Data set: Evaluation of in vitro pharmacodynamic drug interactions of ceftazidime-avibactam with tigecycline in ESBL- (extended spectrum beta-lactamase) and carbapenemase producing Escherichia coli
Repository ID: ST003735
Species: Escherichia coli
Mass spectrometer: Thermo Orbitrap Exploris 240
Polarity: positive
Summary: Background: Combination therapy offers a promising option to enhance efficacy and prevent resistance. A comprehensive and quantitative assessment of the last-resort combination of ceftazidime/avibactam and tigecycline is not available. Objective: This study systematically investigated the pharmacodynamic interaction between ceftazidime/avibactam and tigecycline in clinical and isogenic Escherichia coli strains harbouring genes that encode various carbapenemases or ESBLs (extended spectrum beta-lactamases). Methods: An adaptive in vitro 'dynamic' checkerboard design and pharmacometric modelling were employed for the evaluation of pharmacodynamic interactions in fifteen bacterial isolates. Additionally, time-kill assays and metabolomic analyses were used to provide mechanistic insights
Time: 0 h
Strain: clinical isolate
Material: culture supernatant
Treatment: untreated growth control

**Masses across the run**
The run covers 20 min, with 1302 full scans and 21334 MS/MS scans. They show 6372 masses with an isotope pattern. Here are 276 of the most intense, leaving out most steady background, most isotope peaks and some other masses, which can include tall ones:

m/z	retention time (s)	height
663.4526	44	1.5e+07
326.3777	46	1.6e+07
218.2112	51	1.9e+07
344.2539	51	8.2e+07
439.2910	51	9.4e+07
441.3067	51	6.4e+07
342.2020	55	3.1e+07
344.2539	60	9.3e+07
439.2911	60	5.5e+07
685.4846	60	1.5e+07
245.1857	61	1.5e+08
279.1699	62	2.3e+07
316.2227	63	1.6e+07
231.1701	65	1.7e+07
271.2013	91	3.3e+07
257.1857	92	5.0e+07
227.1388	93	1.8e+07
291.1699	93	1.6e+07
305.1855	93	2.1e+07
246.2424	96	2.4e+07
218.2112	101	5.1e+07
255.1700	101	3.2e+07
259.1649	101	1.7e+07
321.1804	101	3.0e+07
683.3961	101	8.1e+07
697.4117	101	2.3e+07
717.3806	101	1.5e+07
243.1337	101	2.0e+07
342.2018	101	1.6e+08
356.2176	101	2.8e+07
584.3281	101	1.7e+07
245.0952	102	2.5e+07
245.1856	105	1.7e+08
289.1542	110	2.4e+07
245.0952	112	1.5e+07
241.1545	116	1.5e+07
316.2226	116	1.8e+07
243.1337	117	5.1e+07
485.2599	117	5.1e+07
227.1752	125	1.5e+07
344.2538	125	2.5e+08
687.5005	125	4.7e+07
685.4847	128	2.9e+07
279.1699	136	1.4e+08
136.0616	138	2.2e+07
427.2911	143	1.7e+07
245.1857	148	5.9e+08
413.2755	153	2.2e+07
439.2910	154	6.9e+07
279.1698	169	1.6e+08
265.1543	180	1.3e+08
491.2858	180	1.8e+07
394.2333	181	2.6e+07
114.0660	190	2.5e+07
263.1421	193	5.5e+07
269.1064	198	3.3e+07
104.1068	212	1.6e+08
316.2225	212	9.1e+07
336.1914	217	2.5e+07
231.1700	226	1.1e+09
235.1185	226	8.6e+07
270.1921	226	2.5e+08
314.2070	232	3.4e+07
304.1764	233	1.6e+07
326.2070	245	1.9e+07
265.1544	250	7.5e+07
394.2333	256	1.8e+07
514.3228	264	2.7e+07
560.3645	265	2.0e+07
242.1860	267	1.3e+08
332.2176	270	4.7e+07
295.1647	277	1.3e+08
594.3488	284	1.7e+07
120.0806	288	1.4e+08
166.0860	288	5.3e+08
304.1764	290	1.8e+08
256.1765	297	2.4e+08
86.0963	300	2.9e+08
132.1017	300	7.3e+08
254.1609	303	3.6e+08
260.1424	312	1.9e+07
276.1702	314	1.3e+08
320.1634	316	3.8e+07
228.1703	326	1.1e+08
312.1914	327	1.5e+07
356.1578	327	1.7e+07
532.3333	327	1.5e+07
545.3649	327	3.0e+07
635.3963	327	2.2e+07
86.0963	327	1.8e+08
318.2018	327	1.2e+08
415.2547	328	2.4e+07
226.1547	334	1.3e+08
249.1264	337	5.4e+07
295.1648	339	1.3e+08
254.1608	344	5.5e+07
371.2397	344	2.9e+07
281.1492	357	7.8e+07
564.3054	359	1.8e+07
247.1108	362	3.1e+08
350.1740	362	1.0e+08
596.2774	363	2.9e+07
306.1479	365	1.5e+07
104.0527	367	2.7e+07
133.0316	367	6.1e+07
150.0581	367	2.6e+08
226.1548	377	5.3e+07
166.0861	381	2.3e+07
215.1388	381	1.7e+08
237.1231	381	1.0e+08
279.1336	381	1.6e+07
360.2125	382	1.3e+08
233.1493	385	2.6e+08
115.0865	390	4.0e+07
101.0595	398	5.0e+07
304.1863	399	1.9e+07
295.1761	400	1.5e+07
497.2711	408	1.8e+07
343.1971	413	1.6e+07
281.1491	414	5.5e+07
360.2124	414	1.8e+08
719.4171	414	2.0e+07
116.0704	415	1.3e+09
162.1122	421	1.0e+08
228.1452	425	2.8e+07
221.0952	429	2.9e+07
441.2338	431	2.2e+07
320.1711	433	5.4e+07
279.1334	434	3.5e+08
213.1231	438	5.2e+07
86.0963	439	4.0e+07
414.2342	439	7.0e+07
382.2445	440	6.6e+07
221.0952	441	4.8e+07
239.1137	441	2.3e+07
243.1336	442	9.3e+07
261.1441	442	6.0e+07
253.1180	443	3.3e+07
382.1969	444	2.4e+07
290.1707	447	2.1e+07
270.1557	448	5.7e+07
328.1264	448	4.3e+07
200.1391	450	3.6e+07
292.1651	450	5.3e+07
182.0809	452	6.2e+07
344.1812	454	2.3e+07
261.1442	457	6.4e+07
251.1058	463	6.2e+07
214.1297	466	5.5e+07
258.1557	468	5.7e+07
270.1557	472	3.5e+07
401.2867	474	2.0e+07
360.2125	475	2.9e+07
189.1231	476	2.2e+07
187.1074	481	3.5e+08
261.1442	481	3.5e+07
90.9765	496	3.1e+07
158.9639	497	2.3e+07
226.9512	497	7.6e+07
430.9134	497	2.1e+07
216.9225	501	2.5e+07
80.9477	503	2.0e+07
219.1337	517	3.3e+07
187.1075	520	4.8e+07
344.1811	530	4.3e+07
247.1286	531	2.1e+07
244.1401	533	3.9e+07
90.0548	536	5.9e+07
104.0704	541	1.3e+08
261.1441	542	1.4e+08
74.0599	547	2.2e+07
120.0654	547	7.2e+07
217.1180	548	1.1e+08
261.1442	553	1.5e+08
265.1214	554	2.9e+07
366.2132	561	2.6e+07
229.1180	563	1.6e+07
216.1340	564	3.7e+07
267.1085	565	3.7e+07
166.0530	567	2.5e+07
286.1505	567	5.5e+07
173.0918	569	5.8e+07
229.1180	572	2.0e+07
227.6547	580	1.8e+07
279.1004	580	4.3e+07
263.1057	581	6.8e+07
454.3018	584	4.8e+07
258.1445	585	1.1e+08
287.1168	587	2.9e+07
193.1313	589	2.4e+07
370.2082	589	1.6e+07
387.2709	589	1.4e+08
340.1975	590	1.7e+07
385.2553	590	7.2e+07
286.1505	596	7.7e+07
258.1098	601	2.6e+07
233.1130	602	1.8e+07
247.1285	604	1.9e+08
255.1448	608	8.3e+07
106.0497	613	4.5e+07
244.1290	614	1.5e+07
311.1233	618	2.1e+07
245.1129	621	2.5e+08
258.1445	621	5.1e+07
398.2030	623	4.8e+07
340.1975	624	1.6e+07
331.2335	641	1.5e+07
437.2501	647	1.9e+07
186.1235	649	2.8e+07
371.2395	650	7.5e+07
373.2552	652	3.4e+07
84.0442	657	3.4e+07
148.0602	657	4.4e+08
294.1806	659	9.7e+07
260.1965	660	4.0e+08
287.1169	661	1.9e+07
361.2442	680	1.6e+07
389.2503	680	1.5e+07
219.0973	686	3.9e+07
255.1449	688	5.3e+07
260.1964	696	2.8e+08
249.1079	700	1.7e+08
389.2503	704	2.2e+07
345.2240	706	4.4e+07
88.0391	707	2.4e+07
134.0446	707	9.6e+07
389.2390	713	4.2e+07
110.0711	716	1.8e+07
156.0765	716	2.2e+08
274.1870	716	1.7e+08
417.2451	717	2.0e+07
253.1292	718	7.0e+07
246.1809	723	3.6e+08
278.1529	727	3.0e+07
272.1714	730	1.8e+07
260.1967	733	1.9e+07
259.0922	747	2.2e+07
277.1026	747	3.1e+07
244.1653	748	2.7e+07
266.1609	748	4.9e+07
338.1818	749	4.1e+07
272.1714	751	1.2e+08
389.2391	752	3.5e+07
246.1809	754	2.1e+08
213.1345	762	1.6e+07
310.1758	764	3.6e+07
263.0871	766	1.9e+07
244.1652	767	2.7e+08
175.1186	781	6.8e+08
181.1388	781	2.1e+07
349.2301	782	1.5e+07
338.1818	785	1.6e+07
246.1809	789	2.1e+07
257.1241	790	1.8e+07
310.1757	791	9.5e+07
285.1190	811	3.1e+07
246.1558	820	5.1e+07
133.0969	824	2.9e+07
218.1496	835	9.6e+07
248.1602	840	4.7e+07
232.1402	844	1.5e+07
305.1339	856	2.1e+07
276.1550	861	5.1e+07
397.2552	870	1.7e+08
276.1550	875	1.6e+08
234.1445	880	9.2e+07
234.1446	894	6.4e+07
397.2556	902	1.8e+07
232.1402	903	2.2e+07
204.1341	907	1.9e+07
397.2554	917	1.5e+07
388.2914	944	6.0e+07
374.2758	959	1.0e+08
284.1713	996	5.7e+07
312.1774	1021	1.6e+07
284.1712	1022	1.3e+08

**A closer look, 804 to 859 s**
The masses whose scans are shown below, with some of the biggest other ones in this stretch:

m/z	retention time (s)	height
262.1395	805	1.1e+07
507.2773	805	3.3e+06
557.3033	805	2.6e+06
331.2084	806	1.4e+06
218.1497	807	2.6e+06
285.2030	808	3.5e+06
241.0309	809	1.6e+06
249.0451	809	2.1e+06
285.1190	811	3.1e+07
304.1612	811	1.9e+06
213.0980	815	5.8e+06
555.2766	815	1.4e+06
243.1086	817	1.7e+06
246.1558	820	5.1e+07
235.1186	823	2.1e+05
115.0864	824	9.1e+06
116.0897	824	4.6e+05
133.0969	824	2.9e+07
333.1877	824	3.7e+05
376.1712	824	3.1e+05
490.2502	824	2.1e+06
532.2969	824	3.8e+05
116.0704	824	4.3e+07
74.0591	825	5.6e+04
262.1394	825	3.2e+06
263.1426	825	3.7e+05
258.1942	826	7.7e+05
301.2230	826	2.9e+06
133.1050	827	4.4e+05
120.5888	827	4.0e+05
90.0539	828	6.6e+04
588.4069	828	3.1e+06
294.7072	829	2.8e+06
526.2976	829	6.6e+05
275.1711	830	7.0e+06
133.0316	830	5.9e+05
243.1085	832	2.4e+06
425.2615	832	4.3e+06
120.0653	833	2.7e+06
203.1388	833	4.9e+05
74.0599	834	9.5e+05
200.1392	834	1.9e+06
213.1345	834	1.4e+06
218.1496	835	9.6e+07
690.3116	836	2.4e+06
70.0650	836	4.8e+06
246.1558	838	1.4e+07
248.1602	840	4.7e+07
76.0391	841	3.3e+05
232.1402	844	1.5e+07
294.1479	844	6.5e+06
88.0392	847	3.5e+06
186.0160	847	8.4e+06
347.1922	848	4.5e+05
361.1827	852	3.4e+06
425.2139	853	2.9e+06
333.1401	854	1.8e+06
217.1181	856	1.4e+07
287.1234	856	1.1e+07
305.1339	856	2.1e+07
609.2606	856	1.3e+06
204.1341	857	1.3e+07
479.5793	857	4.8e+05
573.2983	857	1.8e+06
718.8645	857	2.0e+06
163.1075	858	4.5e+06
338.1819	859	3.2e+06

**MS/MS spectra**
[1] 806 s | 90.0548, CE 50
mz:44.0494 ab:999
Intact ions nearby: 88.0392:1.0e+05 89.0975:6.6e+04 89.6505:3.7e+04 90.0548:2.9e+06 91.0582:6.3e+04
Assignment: Likely formula C3H7NO2 ([M+H]+, ion C3H8NO2+). (p = 0.76)

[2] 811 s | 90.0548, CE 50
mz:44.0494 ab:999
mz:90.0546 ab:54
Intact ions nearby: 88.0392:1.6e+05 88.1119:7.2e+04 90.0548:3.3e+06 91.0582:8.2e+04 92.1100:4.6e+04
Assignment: [M+H]+ of C3H7NO2; best candidate, uncertain: Alanine, CC(N)C(=O)O. (p = 0.51).
Chance of each structure for C3H7NO2 [M+H]+: 51% Alanine, CC(N)C(=O)O; 13% Sarcosine, CNCC(=O)O; 36% not listed

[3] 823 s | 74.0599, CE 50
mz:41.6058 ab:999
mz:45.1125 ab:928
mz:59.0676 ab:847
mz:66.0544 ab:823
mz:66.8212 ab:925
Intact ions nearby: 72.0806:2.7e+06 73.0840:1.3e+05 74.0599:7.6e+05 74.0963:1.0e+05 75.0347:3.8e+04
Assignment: The ion is C3H8NO+. A better scan would help confirm this. Some main peaks are unassigned, so the spectrum may be mixed.

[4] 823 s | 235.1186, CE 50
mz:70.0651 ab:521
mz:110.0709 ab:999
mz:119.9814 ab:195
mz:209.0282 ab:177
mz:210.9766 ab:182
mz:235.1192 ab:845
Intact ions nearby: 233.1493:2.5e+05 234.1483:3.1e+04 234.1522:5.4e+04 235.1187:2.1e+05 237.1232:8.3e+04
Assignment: [M+H]+ of C11H14N4O2, probably Cyclo(his-pro), O=C1C(Cc2cnc[nH]2)N=C(O)C2CCCN12. (p = 0.79).
Chance of each structure for C11H14N4O2 [M+H]+: 79% Cyclo(his-pro), O=C1C(Cc2cnc[nH]2)N=C(O)C2CCCN12; 21% not listed

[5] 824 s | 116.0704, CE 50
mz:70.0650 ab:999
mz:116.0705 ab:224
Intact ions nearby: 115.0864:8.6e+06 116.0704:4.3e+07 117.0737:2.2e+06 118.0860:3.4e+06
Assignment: [M+H]+ of C5H9NO2, probably Proline, O=C(O)C1CCCN1. A better scan would help confirm this. (p = 0.86).
Chance of each structure for C5H9NO2 [M+H]+: 86% Proline, O=C(O)C1CCCN1; 14% not listed

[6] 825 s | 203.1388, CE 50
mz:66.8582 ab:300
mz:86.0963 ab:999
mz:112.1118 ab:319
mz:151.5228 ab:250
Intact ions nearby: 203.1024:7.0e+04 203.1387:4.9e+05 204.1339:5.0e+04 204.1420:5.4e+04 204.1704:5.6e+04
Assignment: The ion is C9H19N2O3+. (p = 0.97). Likely class: Carboxylic acids and derivatives. A better scan would help confirm this.
Chance of each structure for C9H18N2O3 [M+H]+: 9% Leu-ala, CC(C)CC(N)C(=O)NC(C)C(=O)O; 3% Ala-Leu, CC(C)CC(NC(=O)C(C)N)C(=O)O; 88% not listed

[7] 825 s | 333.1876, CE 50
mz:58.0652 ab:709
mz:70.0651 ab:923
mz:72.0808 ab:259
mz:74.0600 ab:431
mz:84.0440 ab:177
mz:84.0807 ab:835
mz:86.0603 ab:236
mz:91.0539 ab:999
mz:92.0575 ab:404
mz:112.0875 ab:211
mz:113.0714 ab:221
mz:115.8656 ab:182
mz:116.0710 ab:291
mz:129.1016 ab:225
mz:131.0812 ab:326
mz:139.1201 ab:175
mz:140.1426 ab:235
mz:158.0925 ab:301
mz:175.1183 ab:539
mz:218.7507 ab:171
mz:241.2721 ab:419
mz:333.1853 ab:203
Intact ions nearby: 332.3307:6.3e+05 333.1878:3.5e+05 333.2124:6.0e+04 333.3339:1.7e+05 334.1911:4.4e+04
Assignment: Fragment formulas: 175.1183 C6H15N4O2+, 91.0539 C7H7+, 84.0807 C5H10N+, 74.0600 C3H8NO+, 70.0651 C4H8N+, 58.0652 C3H8N+. Likely formula C12H24N6O5 ([M+H]+, ion C12H25N6O5+). (p = 0.85) Likely class: Polypeptides.

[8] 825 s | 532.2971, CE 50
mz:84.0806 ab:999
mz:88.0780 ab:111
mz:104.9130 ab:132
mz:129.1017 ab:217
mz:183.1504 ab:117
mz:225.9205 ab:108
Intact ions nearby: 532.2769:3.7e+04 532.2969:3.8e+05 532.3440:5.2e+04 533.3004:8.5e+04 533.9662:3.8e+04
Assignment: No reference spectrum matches. Formula candidates: C23H42N5O9+, score 0.09. By mass alone: 129.1017 C6H13N2O+, 84.0806 C5H10N+. Often a marker: 84.0806 (lysine or pipecolate immonium); isomers are possible.

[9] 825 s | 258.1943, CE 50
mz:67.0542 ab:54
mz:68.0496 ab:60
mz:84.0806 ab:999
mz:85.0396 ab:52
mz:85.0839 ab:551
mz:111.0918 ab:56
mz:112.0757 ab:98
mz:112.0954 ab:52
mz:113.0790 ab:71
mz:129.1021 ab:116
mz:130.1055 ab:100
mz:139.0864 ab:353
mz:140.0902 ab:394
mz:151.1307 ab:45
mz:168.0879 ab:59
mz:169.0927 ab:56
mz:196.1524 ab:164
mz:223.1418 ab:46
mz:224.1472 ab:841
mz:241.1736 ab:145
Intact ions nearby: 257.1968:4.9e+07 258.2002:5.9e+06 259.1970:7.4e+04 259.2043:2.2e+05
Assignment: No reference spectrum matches. Formula: undetermined. By mass alone: 129.1021 C6H13N2O+, 111.0918 C6H11N2+, 84.0806 C5H10N+, 68.0496 C4H6N+, 67.0542 C5H7+. Often a marker: 84.0806 (lysine or pipecolate immonium); isomers are possible. The spectrum may be mixed.

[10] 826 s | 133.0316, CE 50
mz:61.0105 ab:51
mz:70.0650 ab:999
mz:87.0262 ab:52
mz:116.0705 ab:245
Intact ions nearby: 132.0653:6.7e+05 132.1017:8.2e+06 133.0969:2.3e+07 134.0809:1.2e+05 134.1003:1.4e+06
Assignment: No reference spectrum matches. Formula: undetermined. The spectrum may be mixed.

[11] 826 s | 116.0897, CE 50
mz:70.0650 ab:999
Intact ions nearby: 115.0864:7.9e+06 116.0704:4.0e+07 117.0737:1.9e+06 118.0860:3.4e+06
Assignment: The ion is C5H11N2O+. The selected precursor is its M+1 isotope peak. (p = 0.98) The spectrum may be mixed.

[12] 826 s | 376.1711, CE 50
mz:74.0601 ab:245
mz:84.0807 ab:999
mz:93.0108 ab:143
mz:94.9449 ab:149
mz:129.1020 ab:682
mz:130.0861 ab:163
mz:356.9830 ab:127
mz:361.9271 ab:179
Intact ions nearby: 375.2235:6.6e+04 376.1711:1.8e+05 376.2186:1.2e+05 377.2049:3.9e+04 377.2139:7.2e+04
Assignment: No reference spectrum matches. Formula candidates: C15H26N3O8+, score 0.52. If C15H26N3O8+: fragments: 129.1020 C6H13N2O+, 84.0807 C5H10N+, 74.0601 C3H8NO+.

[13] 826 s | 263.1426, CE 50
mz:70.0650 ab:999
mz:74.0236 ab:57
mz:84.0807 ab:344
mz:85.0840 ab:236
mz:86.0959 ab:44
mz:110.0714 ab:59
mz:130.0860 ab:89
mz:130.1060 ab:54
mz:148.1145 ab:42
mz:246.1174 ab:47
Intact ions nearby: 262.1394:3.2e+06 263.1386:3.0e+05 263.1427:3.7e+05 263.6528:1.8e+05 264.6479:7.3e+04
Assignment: Likely formula C10H19N3O5 ([M+H]+, ion C10H20N3O5+). The selected precursor is its M+1 isotope peak. (p = 0.82)

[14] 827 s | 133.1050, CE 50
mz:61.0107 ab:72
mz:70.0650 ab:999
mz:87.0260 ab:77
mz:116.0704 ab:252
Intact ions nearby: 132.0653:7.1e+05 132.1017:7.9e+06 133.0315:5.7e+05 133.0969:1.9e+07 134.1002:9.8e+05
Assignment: Likely formula C6H13NO2 ([M+H]+, ion C6H14NO2+). The selected precursor is its M+1 isotope peak. (p = 0.74) The spectrum may be mixed.

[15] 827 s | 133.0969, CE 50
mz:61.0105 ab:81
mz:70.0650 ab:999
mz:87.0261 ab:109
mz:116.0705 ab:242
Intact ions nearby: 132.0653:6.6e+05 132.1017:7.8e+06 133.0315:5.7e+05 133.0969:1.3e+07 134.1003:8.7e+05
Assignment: Fragment formulas: 116.0705 C5H10NO2+, 70.0650 C4H8N+. [M+H]+ of C5H12N2O2, probably Ornithine, NCCCC(N)C(=O)O. (p = 0.81).
Chance of each structure for C5H12N2O2 [M+H]+: 81% Ornithine, NCCCC(N)C(=O)O; 19% not listed

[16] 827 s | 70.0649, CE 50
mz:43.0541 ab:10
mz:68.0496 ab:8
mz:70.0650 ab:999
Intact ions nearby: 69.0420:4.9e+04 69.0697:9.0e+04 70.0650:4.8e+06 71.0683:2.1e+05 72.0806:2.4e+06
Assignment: The ion is C4H8N+. (p = 0.99)

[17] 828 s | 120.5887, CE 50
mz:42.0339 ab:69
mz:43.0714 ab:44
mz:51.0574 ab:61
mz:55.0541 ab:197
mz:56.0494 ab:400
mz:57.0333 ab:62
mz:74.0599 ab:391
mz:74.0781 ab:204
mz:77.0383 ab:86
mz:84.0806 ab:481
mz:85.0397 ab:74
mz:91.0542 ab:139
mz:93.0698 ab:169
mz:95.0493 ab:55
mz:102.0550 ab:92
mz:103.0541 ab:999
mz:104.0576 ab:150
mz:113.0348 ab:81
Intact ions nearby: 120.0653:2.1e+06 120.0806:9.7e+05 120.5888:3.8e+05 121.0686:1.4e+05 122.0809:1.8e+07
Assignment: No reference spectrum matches. Formula: undetermined. The spectrum may be mixed.

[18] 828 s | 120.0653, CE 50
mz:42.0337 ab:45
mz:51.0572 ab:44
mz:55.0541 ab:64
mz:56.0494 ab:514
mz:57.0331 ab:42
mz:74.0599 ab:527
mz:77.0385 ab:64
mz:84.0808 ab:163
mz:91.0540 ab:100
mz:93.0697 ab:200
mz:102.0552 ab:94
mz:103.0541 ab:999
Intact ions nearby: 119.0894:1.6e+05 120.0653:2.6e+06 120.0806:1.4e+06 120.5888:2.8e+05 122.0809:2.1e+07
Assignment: Assigned ions: 102.0552 C4H8NO2+, 74.0599 C3H8NO+, 56.0494 C3H6N+. The ion is C4H10NO3+.

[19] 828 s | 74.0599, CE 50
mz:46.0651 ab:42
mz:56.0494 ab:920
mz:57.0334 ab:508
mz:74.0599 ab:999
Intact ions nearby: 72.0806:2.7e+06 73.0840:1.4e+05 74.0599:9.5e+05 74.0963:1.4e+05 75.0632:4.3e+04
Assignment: The ion is C3H8NO+. May be an in-source fragment. (p = 1.00)

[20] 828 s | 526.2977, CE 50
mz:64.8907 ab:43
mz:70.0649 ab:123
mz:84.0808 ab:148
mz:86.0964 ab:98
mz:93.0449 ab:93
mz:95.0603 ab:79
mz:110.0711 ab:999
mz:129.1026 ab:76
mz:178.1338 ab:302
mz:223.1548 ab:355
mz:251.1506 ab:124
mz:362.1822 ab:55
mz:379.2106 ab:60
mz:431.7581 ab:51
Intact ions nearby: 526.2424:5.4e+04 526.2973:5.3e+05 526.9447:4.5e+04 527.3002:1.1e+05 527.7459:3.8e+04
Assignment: Assigned product ions: 251.1506 C12H19N4O2+, 178.1338 C10H16N3+, 110.0711 C5H8N3+, 84.0808 C5H10N+. Likely formula C23H39N7O7 ([M+H]+, ion C23H40N7O7+). (p = 0.83). Likely class: Polypeptides.
Chance of each structure for C23H39N7O7 [M+H]+: 8% CCC(C)C(NC(=O)C(N)Cc1cnc[nH]1)C(=O)NC(CCCCN)C(=O)NC(CCC(=O)O)C(=O)O; 4% CCC(C)C(NC(=O)C(N)Cc1cnc[nH]1)C(=O)NC(CCC(=O)O)C(=O)NC(CCCCN)C(=O)O (in silico); 3% CC(C)CC(NC(=O)C(N)Cc1cnc[nH]1)C(=O)NC(CCC(=O)O)C(=O)NC(CCCCN)C(=O)O (in silico); 85% not listed

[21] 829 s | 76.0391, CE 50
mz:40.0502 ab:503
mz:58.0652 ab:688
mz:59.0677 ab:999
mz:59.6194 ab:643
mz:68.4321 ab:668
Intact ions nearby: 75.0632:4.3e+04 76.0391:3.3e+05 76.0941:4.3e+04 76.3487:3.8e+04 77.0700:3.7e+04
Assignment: Tentative composition C2H6NO2+. Some main peaks are unassigned, so the spectrum may be mixed.

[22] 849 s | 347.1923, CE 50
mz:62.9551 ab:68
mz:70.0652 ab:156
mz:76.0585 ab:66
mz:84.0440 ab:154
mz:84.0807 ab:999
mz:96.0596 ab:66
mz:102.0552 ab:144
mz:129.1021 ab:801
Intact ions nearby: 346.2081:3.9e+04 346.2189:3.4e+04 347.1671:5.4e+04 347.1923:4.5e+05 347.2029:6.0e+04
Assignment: Assigned product ions: 129.1021 C6H13N2O+, 102.0552 C4H8NO2+, 84.0807 C5H10N+, 84.0440 C4H6NO+, 70.0652 C4H8N+. Likely formula C14H26N4O6 ([M+H]+, ion C14H27N4O6+). (p = 0.99).
Chance of each structure for C14H26N4O6 [M+H]+: 27% Lys-Glu-Ala, CC(NC(=O)C(CCC(=O)O)NC(=O)C(N)CCCCN)C(=O)O; 6% Glu-Lys-Ala, CC(NC(=O)C(CCCCN)NC(=O)C(N)CCC(=O)O)C(=O)O; 67% not listed

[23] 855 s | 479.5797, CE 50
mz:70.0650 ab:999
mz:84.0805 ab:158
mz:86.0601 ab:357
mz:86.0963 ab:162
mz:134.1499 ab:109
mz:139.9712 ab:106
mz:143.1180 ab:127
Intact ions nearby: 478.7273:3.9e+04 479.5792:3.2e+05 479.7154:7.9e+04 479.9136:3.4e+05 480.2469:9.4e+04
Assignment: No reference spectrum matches. Formula: undetermined. By mass alone: 143.1180 C7H15N2O+, 86.0963 C5H12N+, 86.0601 C4H8NO+, 84.0805 C5H10N+, 70.0650 C4H8N+. Often a marker: 86.0963 (leucine or isoleucine immonium), 84.0805 (lysine or pipecolate immonium), 70.0650 (proline immonium); isomers are possible. The spectrum may be mixed.

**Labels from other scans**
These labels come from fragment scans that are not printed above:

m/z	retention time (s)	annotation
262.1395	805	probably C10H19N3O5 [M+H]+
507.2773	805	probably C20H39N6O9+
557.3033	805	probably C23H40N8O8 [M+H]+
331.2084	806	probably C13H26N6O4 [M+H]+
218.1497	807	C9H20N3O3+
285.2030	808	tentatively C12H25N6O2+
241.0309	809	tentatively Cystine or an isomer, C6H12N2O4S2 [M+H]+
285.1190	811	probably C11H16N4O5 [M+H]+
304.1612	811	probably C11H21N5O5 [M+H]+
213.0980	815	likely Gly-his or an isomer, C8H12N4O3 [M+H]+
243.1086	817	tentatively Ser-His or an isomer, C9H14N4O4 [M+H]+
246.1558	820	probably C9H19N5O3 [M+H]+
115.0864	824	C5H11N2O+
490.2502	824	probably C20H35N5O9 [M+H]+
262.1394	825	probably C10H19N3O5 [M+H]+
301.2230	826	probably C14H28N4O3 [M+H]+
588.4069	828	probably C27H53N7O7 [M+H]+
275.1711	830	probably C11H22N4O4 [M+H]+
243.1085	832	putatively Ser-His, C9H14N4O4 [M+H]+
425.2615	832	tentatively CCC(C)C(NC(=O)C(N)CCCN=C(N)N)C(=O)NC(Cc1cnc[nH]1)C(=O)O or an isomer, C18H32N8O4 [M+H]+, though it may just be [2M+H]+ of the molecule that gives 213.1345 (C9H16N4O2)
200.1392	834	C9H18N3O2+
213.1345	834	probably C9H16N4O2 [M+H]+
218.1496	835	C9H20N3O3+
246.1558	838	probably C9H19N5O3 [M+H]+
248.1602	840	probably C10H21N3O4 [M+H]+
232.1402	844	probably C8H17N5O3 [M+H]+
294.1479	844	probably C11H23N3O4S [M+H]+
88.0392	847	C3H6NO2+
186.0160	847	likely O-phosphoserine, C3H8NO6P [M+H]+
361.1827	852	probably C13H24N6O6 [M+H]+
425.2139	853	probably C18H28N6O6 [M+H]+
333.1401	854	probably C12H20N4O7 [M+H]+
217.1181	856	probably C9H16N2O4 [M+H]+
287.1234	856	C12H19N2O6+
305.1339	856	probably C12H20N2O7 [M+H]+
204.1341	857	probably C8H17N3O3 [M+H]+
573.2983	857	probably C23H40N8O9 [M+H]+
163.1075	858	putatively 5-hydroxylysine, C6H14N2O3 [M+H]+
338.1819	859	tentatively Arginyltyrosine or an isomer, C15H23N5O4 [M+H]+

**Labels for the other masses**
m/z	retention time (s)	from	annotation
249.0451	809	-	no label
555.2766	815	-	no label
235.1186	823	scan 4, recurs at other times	likely Cyclo(his-pro), C11H14N4O2 [M+H]+ (perhaps background, or a peak's tail)
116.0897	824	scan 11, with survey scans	probably an isotope peak of 115.0864
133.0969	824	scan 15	likely Ornithine, C5H12N2O2 [M+H]+
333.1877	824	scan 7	probably C12H24N6O5 [M+H]+
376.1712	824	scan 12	no label
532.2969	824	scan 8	no label
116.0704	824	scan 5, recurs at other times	likely Proline, C5H9NO2 [M+H]+ (perhaps background, or a peak's tail)
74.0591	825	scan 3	probably C3H8NO+ (the spectrum may be mixed)
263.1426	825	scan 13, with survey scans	probably an isotope peak of 262.1394
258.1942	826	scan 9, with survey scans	probably an isotope peak of 257.1969
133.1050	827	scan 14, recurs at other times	perhaps an isotope peak of C6H14NO2+ (perhaps background, or a peak's tail)
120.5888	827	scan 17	no label
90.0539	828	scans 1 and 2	tentatively Alanine, C3H7NO2 [M+H]+
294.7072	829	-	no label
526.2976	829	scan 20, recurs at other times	probably C23H39N7O7 [M+H]+ (perhaps background, or a peak's tail)
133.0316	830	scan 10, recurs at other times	no label (perhaps background, or a peak's tail)
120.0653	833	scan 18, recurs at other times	probably C4H10NO3+ (perhaps background, or a peak's tail)
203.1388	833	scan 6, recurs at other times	probably C9H19N2O3+ (perhaps background, or a peak's tail)
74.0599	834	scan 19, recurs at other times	C3H8NO+ (perhaps background, or a peak's tail)
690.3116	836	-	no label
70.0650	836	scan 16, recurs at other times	C4H8N+ (perhaps background, or a peak's tail)
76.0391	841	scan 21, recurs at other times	tentatively C2H6NO2+ (the spectrum may be mixed) (perhaps background, or a peak's tail)
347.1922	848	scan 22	probably C14H26N4O6 [M+H]+
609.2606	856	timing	probably [2M+H]+ of the molecule that gives 305.1339 (C12H20N2O7)
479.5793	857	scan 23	no label
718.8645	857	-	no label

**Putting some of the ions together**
- At 856 s, 2 masses probably come from one molecule, C12H20N2O7: 305.1339 [M+H]+ and 609.2606 [2M+H]+.